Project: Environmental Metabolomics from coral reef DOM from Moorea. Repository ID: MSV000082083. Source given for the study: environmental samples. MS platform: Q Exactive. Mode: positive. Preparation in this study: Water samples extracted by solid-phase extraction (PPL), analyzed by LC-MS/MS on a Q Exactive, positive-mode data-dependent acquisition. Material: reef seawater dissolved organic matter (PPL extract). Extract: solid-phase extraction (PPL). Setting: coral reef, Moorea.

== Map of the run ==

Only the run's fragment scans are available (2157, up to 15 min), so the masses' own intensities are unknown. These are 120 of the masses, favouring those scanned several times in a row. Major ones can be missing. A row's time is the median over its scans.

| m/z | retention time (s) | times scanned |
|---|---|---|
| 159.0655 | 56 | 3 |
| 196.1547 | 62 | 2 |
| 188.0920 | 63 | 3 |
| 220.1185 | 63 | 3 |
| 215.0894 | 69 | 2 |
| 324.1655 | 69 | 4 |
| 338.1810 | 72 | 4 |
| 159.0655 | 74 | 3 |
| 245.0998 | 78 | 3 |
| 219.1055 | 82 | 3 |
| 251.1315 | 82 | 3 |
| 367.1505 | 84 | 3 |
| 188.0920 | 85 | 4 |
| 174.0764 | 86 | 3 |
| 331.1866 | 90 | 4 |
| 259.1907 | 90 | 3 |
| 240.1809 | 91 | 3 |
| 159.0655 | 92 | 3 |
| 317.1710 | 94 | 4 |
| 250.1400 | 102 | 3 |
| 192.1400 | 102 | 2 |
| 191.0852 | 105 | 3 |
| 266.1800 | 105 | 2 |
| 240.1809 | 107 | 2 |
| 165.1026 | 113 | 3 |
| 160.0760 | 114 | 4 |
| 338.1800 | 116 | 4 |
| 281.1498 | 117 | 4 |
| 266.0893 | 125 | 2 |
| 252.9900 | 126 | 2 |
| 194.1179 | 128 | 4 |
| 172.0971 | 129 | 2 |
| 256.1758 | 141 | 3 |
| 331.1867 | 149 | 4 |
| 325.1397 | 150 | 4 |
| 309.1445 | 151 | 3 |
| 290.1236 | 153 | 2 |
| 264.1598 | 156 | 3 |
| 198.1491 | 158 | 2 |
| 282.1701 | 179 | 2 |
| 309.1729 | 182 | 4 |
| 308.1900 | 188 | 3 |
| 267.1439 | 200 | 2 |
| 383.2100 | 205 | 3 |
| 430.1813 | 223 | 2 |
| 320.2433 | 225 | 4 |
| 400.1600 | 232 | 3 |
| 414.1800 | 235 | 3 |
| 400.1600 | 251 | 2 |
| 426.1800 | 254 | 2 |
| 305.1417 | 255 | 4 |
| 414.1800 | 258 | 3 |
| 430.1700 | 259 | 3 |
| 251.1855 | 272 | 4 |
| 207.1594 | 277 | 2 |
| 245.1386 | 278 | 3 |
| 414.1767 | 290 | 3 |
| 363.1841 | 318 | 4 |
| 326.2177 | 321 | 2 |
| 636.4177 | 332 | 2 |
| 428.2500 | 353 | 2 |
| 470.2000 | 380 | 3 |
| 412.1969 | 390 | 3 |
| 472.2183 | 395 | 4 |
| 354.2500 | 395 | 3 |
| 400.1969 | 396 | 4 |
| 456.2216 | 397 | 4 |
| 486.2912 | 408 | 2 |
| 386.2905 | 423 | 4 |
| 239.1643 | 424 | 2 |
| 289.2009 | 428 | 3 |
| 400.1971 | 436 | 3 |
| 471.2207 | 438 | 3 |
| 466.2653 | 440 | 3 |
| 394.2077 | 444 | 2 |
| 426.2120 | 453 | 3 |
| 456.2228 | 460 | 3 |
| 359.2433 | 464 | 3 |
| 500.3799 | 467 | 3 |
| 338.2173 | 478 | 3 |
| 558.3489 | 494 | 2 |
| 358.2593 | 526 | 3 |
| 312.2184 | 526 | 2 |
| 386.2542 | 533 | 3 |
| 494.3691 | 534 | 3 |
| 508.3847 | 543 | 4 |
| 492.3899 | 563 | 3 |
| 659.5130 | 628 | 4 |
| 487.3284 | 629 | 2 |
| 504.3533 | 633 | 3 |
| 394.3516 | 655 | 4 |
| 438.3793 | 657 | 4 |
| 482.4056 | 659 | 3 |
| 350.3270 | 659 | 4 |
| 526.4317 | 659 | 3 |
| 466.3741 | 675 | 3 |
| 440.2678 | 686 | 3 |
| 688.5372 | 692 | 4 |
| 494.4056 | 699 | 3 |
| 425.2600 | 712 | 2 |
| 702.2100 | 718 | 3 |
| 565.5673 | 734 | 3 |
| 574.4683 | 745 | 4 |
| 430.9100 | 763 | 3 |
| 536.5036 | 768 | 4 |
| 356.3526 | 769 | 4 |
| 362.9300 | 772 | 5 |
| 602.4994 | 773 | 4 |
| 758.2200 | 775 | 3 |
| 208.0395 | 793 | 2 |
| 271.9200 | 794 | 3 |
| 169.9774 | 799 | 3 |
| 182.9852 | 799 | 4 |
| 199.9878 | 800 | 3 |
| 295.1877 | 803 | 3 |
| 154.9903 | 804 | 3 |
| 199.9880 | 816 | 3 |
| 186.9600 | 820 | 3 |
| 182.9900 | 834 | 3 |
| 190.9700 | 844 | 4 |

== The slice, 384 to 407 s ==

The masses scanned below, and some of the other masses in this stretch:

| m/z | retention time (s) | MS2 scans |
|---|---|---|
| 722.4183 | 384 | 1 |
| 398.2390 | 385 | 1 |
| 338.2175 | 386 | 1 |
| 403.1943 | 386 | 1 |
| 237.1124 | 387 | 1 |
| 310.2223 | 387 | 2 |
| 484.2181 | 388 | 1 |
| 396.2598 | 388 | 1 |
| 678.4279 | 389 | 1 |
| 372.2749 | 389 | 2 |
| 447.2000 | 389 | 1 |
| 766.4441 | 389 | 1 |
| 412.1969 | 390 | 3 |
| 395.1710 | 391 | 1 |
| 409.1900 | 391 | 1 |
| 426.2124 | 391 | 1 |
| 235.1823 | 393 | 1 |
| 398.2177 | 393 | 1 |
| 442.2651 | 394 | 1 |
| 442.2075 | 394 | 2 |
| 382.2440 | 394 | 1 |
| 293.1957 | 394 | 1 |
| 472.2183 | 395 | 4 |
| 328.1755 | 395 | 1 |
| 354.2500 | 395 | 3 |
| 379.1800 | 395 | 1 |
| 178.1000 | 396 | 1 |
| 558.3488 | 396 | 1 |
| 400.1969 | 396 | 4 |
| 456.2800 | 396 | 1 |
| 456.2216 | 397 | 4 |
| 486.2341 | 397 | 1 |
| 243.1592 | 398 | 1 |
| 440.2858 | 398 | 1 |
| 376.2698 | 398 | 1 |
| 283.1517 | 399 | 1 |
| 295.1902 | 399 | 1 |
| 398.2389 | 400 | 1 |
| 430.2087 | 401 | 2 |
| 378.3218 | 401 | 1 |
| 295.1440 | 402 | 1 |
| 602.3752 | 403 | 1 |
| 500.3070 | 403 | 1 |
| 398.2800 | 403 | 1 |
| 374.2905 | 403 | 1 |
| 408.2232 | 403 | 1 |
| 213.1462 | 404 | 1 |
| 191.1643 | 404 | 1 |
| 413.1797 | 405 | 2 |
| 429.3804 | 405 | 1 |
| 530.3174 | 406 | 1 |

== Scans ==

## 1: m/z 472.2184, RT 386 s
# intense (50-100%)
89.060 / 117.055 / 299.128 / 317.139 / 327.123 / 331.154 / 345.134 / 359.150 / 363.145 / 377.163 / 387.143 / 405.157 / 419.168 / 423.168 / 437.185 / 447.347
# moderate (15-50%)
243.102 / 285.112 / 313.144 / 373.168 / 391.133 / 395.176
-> Composition C22H34NO10+; not identified further. Estimated probability 1.00.
Assigned peaks:
- 387.143 C21H23O7+
- 363.145 C19H23O7+
- 359.150 C20H23O6+
- 345.134 C19H21O6+
- 331.154 C19H23O5+
- 327.123 C19H19O5+
- 313.144 C19H21O4+
- 243.102 C15H15O3+
- 117.055 C5H9O3+
- 89.060 C4H9O2+

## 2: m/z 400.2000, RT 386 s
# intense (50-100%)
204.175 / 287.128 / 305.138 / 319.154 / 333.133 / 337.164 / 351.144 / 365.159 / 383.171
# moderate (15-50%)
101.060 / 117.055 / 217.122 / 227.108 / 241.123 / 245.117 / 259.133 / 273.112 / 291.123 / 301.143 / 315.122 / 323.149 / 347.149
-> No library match. No formula scored well. Low-mass fragments fit 117.055 C5H9O3+, 101.060 C5H9O2+.

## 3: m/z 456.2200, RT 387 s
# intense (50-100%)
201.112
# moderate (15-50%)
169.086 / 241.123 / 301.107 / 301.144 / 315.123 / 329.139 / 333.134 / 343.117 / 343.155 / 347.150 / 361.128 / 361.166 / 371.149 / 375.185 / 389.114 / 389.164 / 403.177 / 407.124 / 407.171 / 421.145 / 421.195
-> Best ion formula, uncertain: C20H35NNaO9+. Another ion of the same compound would help confirm this. Estimated probability 0.55.
Assigned peaks:
- 361.166 C20H25O6+
- 347.150 C19H23O6+
- 333.134 C18H21O6+
- 329.139 C19H21O5+
- 315.123 C18H19O5+
- 301.144 C18H21O4+
- 301.107 C17H17O5+
- 241.123 C16H17O2+
- 201.112 C10H17O4+
- 169.086 C9H13O3+

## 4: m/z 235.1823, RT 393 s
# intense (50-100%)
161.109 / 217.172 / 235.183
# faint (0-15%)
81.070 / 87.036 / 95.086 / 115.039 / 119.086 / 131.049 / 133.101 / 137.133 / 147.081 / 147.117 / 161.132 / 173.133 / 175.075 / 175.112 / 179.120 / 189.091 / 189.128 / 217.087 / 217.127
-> Likely formula C12H27O2P ([M+H]+, ion C12H28O2P+). Estimated probability 0.81.
Assigned peaks:
- 235.183 precursor
- 179.120 C8H20O2P+ (loss of C4H8)

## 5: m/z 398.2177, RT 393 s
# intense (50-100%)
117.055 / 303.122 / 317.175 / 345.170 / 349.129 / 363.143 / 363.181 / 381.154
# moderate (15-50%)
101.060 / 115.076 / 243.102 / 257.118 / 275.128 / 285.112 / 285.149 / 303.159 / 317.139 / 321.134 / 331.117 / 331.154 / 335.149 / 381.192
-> Likely formula C20H28O7 ([M+NH4]+, ion C20H32NO7+). Estimated probability 0.96.
Assigned peaks:
- 381.192 C20H29O7+ (loss of NH3)
- 363.181 C20H27O6+ (loss of H2O + NH3)
- 345.170 C20H25O5+ (loss of 2 H2O + NH3)
- 335.149 C18H23O6+
- 331.154 C19H23O5+
- 321.134 C17H21O6+
- 317.175 C19H25O4+
- 317.139 C18H21O5+
- 303.159 C18H23O4+
- 303.122 C17H19O5+
- 285.149 C18H21O3+
- 285.112 C17H17O4+
- 117.055 C5H9O3+
- 115.076 C6H11O2+
- 101.060 C5H9O2+

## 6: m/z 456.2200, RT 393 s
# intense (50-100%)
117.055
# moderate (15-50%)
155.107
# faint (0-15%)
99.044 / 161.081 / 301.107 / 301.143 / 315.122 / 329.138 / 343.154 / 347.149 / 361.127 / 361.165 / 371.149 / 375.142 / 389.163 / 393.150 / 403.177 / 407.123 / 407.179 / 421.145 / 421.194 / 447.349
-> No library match. No formula scored well. Low-mass fragments fit 161.081 C7H13O4+, 155.107 C9H15O2+, 117.055 C5H9O3+.

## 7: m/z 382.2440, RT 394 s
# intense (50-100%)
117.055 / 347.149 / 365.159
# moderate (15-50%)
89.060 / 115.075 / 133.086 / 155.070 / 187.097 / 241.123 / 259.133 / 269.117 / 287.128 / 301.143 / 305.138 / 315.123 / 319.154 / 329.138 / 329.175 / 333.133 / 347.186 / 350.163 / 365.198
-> Best ion formula, uncertain: C17H36NO8+. Another ion of the same compound would help confirm this. Some main peaks are unassigned, so the spectrum may be mixed.

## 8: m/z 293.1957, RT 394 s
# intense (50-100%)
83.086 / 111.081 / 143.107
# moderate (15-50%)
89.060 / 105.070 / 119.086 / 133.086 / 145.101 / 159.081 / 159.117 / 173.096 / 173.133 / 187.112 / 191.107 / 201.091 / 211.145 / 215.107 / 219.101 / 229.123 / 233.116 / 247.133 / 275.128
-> Likely formula C14H28O6 ([M+H]+, ion C14H29O6+). Estimated probability 0.98.
Assigned peaks:
- 191.107 C12H15O2+
- 173.133 C13H17+
- 159.117 C12H15+
- 159.081 C11H11O+
- 145.101 C11H13+
- 143.107 C8H15O2+ (loss of C6H14O4)
- 133.086 C6H13O3+ (loss of C8H16O3)
- 119.086 C9H11+
- 111.081 C7H11O+
- 105.070 C8H9+
- 89.060 C4H9O2+
- 83.086 C6H11+
Possible structures for C14H28O6 [M+H]+ (probability):
- COC(=O)CCCCCCOCCOCCOCCO (in silico) (0.10)
- something else (0.90)

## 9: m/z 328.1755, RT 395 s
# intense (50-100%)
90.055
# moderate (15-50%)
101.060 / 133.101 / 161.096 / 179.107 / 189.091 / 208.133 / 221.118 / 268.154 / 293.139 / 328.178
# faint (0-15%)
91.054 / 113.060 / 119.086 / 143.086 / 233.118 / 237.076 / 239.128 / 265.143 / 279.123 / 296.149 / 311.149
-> Composition C16H26NO6+; not identified further. Estimated probability 0.95.
Assigned peaks:
- 328.178 precursor
- 311.149 C16H23O6+ (loss of NH3)
- 296.149 C15H22NO5+ (loss of CH4O)
- 293.139 C16H21O5+ (loss of H2O + NH3)
- 279.123 C15H19O5+
- 268.154 C14H22NO4+ (loss of C2H4O2)
- 265.143 C15H21O4+ (loss of CH5NO2)
- 239.128 C13H19O4+ (loss of C3H7NO2)
- 233.118 C14H17O3+
- 221.118 C13H17O3+ (loss of C3H9NO3)
- 208.133 C12H18NO2+ (loss of C4H8O4)
- 179.107 C11H15O2+ (loss of C5H11NO4)
- 161.096 C11H13O+ (loss of C5H13NO5)
- 143.086 C11H11+
- 133.101 C10H13+ (loss of C6H13NO6)
- 119.086 C9H11+
- 113.060 C6H9O2+
- 101.060 C5H9O2+
- 91.054 C7H7+
- 90.055 C3H8NO2+

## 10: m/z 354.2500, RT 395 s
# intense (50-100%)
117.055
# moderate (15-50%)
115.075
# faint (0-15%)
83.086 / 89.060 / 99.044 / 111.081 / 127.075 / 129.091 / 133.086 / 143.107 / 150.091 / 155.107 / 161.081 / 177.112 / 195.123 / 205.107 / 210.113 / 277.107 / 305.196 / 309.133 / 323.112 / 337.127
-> Likely formula C16H32O7 ([M+NH4]+, ion C16H36NO7+). Estimated probability 0.80.
Assigned peaks:
- 305.196 C15H29O6+
- 161.081 C7H13O4+
- 155.107 C9H15O2+
- 143.107 C8H15O2+
- 127.075 C7H11O2+
- 117.055 C5H9O3+
- 115.075 C6H11O2+
- 111.081 C7H11O+
- 89.060 C4H9O2+
- 83.086 C6H11+

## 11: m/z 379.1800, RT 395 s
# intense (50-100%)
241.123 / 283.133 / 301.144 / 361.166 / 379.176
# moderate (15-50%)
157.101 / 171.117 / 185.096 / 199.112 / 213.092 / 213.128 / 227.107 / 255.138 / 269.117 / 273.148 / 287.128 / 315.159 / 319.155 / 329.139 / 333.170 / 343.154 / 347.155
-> Likely calcium adduct ion: CaC16H34NO4Cl+. Estimated probability 0.55.

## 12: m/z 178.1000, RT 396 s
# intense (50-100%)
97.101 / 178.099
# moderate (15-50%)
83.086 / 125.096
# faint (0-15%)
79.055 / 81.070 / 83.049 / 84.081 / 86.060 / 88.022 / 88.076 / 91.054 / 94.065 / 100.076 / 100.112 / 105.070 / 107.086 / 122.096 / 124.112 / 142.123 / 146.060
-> Tentatively 8-chlorooctanamide, NC(=O)CCCCCCCCl (C8H16ClNO, [M+H]+). Estimated probability 0.64. Class: Fatty Acyls.
Assigned peaks:
- 178.099 precursor
- 142.123 C8H16NO+ (loss of HCl)
- 124.112 C8H14N+
- 100.112 C6H14N+ (loss of C2H3ClO)
- 100.076 C5H10NO+ (loss of C3H7Cl)
- 97.101 C7H13+ (loss of CH4ClNO)
- 86.060 C4H8NO+ (loss of C4H9Cl)
- 83.086 C6H11+ (loss of C2H6ClNO)
- 81.070 C6H9+
- 79.055 C6H7+
Possible structures for C8H16ClNO [M+H]+ (probability):
- 8-chlorooctanamide, NC(=O)CCCCCCCCl (0.64)
- something else (0.36)

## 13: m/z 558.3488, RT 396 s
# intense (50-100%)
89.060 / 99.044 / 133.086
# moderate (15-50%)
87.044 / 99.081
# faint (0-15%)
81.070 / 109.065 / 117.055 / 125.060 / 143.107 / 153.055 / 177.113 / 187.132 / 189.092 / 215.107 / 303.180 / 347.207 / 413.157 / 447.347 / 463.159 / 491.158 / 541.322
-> Likely formula C25H48O12 ([M+NH4]+, ion C25H52NO12+). Estimated probability 0.95.
Assigned peaks:
- 541.322 C25H49O12+ (loss of NH3)
- 303.180 C15H27O6+
- 215.107 C14H15O2+
- 189.092 C12H13O2+
- 187.132 C10H19O3+
- 177.113 C8H17O4+
- 153.055 C8H9O3+
- 143.107 C8H15O2+
- 133.086 C6H13O3+
- 125.060 C7H9O2+
- 117.055 C5H9O3+
- 109.065 C7H9O+
- 99.081 C6H11O+
- 99.044 C5H7O2+
- 89.060 C4H9O2+
- 87.044 C4H7O2+
- 81.070 C6H9+

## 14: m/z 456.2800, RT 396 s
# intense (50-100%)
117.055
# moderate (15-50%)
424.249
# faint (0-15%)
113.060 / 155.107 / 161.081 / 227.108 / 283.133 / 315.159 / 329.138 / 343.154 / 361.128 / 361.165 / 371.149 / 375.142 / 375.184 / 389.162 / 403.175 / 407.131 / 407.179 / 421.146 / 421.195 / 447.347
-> Composition C20H42NO10+; not identified further. This scan alone may not settle the call. Some main peaks are unassigned, so the spectrum may be mixed.

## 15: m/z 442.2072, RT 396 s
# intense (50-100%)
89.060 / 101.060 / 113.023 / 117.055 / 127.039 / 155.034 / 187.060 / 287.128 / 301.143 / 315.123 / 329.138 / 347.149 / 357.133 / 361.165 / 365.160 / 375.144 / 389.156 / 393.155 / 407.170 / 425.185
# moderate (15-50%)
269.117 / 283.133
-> Likely formula C21H28O9 ([M+NH4]+, ion C21H32NO9+). Estimated probability 0.94.
Assigned peaks:
- 407.170 C21H27O8+ (loss of H2O + NH3)
- 393.155 C20H25O8+
- 375.144 C20H23O7+
- 365.160 C19H25O7+ (loss of C2H7NO2)
- 361.165 C20H25O6+
- 357.133 C20H21O6+
- 347.149 C19H23O6+
- 329.138 C19H21O5+
- 315.123 C18H19O5+
- 301.143 C18H21O4+
- 283.133 C18H19O3+
- 187.060 C8H11O5+
- 155.034 C7H7O4+
- 127.039 C6H7O3+
- 117.055 C5H9O3+
- 113.023 C5H5O3+
- 101.060 C5H9O2+
- 89.060 C4H9O2+

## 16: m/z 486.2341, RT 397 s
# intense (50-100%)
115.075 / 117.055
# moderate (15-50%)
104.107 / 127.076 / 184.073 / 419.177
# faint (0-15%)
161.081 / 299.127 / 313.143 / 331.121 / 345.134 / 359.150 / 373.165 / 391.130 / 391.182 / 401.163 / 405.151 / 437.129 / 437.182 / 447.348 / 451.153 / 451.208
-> Likely formula C23H32O10 ([M+NH4]+, ion C23H36NO10+). This scan alone may not settle the call. Estimated probability 0.92.
Assigned peaks:
- 437.182 C22H29O9+
- 373.165 C21H25O6+
- 359.150 C20H23O6+
- 161.081 C7H13O4+
- 127.076 C7H11O2+
- 117.055 C5H9O3+
- 115.075 C6H11O2+

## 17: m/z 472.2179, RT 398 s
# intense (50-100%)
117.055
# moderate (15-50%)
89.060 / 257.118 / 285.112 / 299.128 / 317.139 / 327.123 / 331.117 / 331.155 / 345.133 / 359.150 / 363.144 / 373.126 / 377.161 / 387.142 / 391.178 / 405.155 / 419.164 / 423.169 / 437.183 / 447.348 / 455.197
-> Likely formula C22H30O10 ([M+NH4]+, ion C22H34NO10+). Estimated probability 0.97.
Assigned peaks:
- 405.155 C21H25O8+
- 377.161 C20H25O7+
- 363.144 C19H23O7+
- 359.150 C20H23O6+
- 345.133 C19H21O6+
- 331.155 C19H23O5+
- 327.123 C19H19O5+
- 257.118 C16H17O3+
- 117.055 C5H9O3+
- 89.060 C4H9O2+

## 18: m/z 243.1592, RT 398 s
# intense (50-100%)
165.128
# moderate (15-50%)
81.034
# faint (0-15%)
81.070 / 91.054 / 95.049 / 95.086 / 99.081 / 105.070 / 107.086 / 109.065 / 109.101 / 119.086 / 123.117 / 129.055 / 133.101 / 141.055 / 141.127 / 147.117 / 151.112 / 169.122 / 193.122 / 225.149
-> Likely formula C13H22O4 ([M+H]+, ion C13H23O4+). Estimated probability 0.80.
Assigned peaks:
- 225.149 C13H21O3+ (loss of H2O)
- 169.122 C10H17O2+ (loss of C3H6O2)
- 165.128 C11H17O+ (loss of C2H6O3)
- 151.112 C10H15O+ (loss of C3H8O3)
- 147.117 C11H15+
- 141.127 C9H17O+ (loss of C4H6O3)
- 141.055 C7H9O3+ (loss of C6H14O)
- 133.101 C10H13+
- 105.070 C8H9+
- 95.049 C6H7O+ (loss of C7H16O3)
- 81.070 C6H9+ (loss of C7H14O4)
- 81.034 C5H5O+ (loss of C8H18O3)

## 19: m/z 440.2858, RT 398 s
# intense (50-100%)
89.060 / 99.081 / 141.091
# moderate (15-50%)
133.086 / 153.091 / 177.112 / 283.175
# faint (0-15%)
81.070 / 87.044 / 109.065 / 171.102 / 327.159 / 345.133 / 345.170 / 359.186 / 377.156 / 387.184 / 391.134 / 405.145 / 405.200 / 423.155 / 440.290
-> Likely formula C20H38O9 ([M+NH4]+, ion C20H42NO9+). Estimated probability 0.98.
Assigned peaks:
- 440.290 precursor
- 283.175 C12H27O7+ (loss of C8H15NO2)
- 177.112 C8H17O4+
- 171.102 C9H15O3+
- 153.091 C9H13O2+
- 141.091 C8H13O2+
- 133.086 C6H13O3+
- 109.065 C7H9O+
- 99.081 C6H11O+
- 89.060 C4H9O2+
- 87.044 C4H7O2+
- 81.070 C6H9+

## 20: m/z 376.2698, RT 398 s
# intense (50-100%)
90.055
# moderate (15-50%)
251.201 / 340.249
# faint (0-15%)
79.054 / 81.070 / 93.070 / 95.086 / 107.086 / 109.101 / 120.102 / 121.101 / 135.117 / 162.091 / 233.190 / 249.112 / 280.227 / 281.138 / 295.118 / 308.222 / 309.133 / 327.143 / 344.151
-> Likely formula C19H37NO6 ([M+H]+, ion C19H38NO6+). Estimated probability 0.95. Class: Carboxylic acids and derivatives.
Assigned peaks:
- 340.249 C19H34NO4+ (loss of 2 H2O)
- 308.222 C18H30NO3+
- 280.227 C17H30NO2+
- 251.201 C16H27O2+
- 233.190 C16H25O+
- 162.091 C10H12NO+
- 135.117 C10H15+
- 121.101 C9H13+
- 120.102 C5H14NO2+
- 109.101 C8H13+
- 107.086 C8H11+
- 95.086 C7H11+
- 93.070 C7H9+
- 90.055 C3H8NO2+
- 81.070 C6H9+
- 79.054 C6H7+

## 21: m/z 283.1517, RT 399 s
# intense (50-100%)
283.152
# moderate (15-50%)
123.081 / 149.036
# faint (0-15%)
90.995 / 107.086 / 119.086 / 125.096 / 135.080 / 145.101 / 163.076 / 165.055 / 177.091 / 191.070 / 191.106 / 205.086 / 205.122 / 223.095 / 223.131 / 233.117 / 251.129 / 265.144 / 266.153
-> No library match. No formula scored well. Losses from the precursor: C2H4O2 to 223.131. Low-mass fragments fit 145.101 C11H13+, 125.096 C8H13O+, 119.086 C9H11+, 107.086 C8H11+.

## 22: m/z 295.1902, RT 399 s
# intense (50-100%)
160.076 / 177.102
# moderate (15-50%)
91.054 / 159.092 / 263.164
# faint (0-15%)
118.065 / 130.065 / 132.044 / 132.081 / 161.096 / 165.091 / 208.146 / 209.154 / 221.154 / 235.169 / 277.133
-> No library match. No formula scored well. Losses from the precursor: CH4O to 263.164. Low-mass fragments fit 159.092 C10H11N2+, 132.081 C9H10N+, 91.054 C7H7+. Possible markers: 159.092 (tryptophan immonium), 91.054 (benzyl or tropylium).

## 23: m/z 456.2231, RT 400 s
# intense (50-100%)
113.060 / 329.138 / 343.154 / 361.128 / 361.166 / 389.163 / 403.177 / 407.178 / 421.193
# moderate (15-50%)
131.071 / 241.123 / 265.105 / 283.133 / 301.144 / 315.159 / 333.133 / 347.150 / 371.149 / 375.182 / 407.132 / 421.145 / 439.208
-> Likely formula C22H30O9 ([M+NH4]+, ion C22H34NO9+). This scan alone may not settle the call. Estimated probability 0.93.
Assigned peaks:
- 403.177 C22H27O7+ (loss of 2 H2O + NH3)
- 375.182 C21H27O6+
- 371.149 C21H23O6+
- 361.166 C20H25O6+
- 361.128 C19H21O7+
- 347.150 C19H23O6+
- 343.154 C20H23O5+
- 329.138 C19H21O5+
- 315.159 C19H23O4+
- 241.123 C16H17O2+
- 131.071 C6H11O3+
- 113.060 C6H9O2+

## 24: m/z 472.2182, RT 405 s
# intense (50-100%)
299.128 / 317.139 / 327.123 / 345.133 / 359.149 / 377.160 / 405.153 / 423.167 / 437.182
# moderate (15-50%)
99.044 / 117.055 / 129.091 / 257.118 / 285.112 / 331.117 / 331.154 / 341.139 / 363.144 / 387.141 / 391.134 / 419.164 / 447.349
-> Likely formula C22H30O10 ([M+NH4]+, ion C22H34NO10+). Estimated probability 0.94.
Assigned peaks:
- 437.182 C22H29O9+ (loss of H2O + NH3)
- 423.167 C21H27O9+
- 377.160 C20H25O7+
- 363.144 C19H23O7+
- 359.149 C20H23O6+
- 345.133 C19H21O6+
- 341.139 C20H21O5+
- 331.154 C19H23O5+
- 327.123 C19H19O5+
- 257.118 C16H17O3+
- 129.091 C7H13O2+
- 117.055 C5H9O3+
- 99.044 C5H7O2+

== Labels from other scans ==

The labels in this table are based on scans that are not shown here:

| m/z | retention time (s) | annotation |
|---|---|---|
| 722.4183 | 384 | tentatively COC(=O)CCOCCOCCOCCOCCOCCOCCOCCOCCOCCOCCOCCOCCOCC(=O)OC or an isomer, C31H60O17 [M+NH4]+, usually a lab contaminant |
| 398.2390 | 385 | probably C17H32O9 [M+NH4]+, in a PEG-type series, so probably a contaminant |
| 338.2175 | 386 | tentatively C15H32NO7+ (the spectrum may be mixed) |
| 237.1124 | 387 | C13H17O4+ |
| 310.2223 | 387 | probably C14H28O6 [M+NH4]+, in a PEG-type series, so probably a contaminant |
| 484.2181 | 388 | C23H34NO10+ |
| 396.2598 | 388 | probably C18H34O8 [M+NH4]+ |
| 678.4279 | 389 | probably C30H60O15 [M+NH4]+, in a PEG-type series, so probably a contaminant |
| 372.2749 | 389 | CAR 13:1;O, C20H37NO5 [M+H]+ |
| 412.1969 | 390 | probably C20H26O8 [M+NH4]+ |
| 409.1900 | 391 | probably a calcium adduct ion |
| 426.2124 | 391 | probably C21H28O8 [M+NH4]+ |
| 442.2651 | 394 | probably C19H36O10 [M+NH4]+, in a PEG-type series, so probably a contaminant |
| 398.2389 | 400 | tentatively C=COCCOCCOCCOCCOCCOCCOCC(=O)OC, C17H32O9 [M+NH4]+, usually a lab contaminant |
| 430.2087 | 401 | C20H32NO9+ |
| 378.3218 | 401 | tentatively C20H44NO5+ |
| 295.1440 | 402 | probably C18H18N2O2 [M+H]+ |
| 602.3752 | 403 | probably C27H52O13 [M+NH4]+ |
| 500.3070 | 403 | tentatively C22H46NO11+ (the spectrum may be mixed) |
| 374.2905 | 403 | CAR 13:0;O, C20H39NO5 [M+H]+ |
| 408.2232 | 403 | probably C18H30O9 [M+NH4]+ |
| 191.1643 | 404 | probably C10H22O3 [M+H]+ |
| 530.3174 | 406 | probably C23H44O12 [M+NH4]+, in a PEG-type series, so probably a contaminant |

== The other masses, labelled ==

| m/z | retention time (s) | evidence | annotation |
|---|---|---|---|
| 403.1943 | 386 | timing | probably [M+Na]+ of the molecule that gives 398.2390 (C17H32O9), in a PEG-type series, so probably a contaminant |
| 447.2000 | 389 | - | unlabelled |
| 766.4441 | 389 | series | likely a PEG-type polymer or detergent, one of a series with steps of C2H4O |
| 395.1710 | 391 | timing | probably [M+H]+ of the molecule that gives 412.1969 (C20H26O8) |
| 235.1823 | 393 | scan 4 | probably C12H27O2P [M+H]+ |
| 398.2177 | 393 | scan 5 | probably C20H28O7 [M+NH4]+ |
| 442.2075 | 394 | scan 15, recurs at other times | probably C21H28O9 [M+NH4]+ (perhaps background, or a peak's tail) |
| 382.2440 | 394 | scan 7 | tentatively C17H36NO8+ (the spectrum may be mixed) |
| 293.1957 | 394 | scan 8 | probably C14H28O6 [M+H]+ |
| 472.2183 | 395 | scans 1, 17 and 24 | probably C22H30O10 [M+NH4]+ |
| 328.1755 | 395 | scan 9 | C16H26NO6+ |
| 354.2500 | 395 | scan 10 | probably C16H32O7 [M+NH4]+, in a PEG-type series, so probably a contaminant |
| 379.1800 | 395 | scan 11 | probably a calcium adduct ion |
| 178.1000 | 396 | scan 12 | tentatively 8-chlorooctanamide, C8H16ClNO [M+H]+ |
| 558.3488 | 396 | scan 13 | probably C25H48O12 [M+NH4]+ |
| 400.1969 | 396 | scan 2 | unlabelled |
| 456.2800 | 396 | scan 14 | probably C20H42NO10+ (the spectrum may be mixed) |
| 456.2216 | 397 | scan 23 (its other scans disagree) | probably C22H30O9 [M+NH4]+ |
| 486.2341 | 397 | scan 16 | probably C23H32O10 [M+NH4]+ |
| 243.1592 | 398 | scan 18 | probably C13H22O4 [M+H]+ |
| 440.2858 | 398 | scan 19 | probably C20H38O9 [M+NH4]+ |
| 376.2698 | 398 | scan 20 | probably C19H37NO6 [M+H]+ |
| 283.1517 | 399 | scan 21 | unlabelled |
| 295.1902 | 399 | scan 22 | unlabelled |
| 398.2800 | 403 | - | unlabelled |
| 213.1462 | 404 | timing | probably [M+Na]+ of the molecule that gives 191.1643 (C10H22O3) |
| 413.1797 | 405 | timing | probably [M+Na]+ of the molecule that gives 408.2232 (C18H30O9) |
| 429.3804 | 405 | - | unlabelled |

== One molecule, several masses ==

- At 385 s, 2 masses probably come from one molecule, C17H32O9, in a PEG-type series, so probably a contaminant: 398.2390 [M+NH4]+ and 403.1943 [M+Na]+.
- At 390 s, 2 masses probably come from one molecule, C20H26O8: 412.1969 [M+NH4]+ and 395.1710 [M+H]+.
- At 403 s, 2 masses probably come from one molecule, C18H30O9: 408.2232 [M+NH4]+ and 413.1797 [M+Na]+.
- At 404 s, 2 masses probably come from one molecule, C10H22O3: 191.1643 [M+H]+ and 213.1462 [M+Na]+.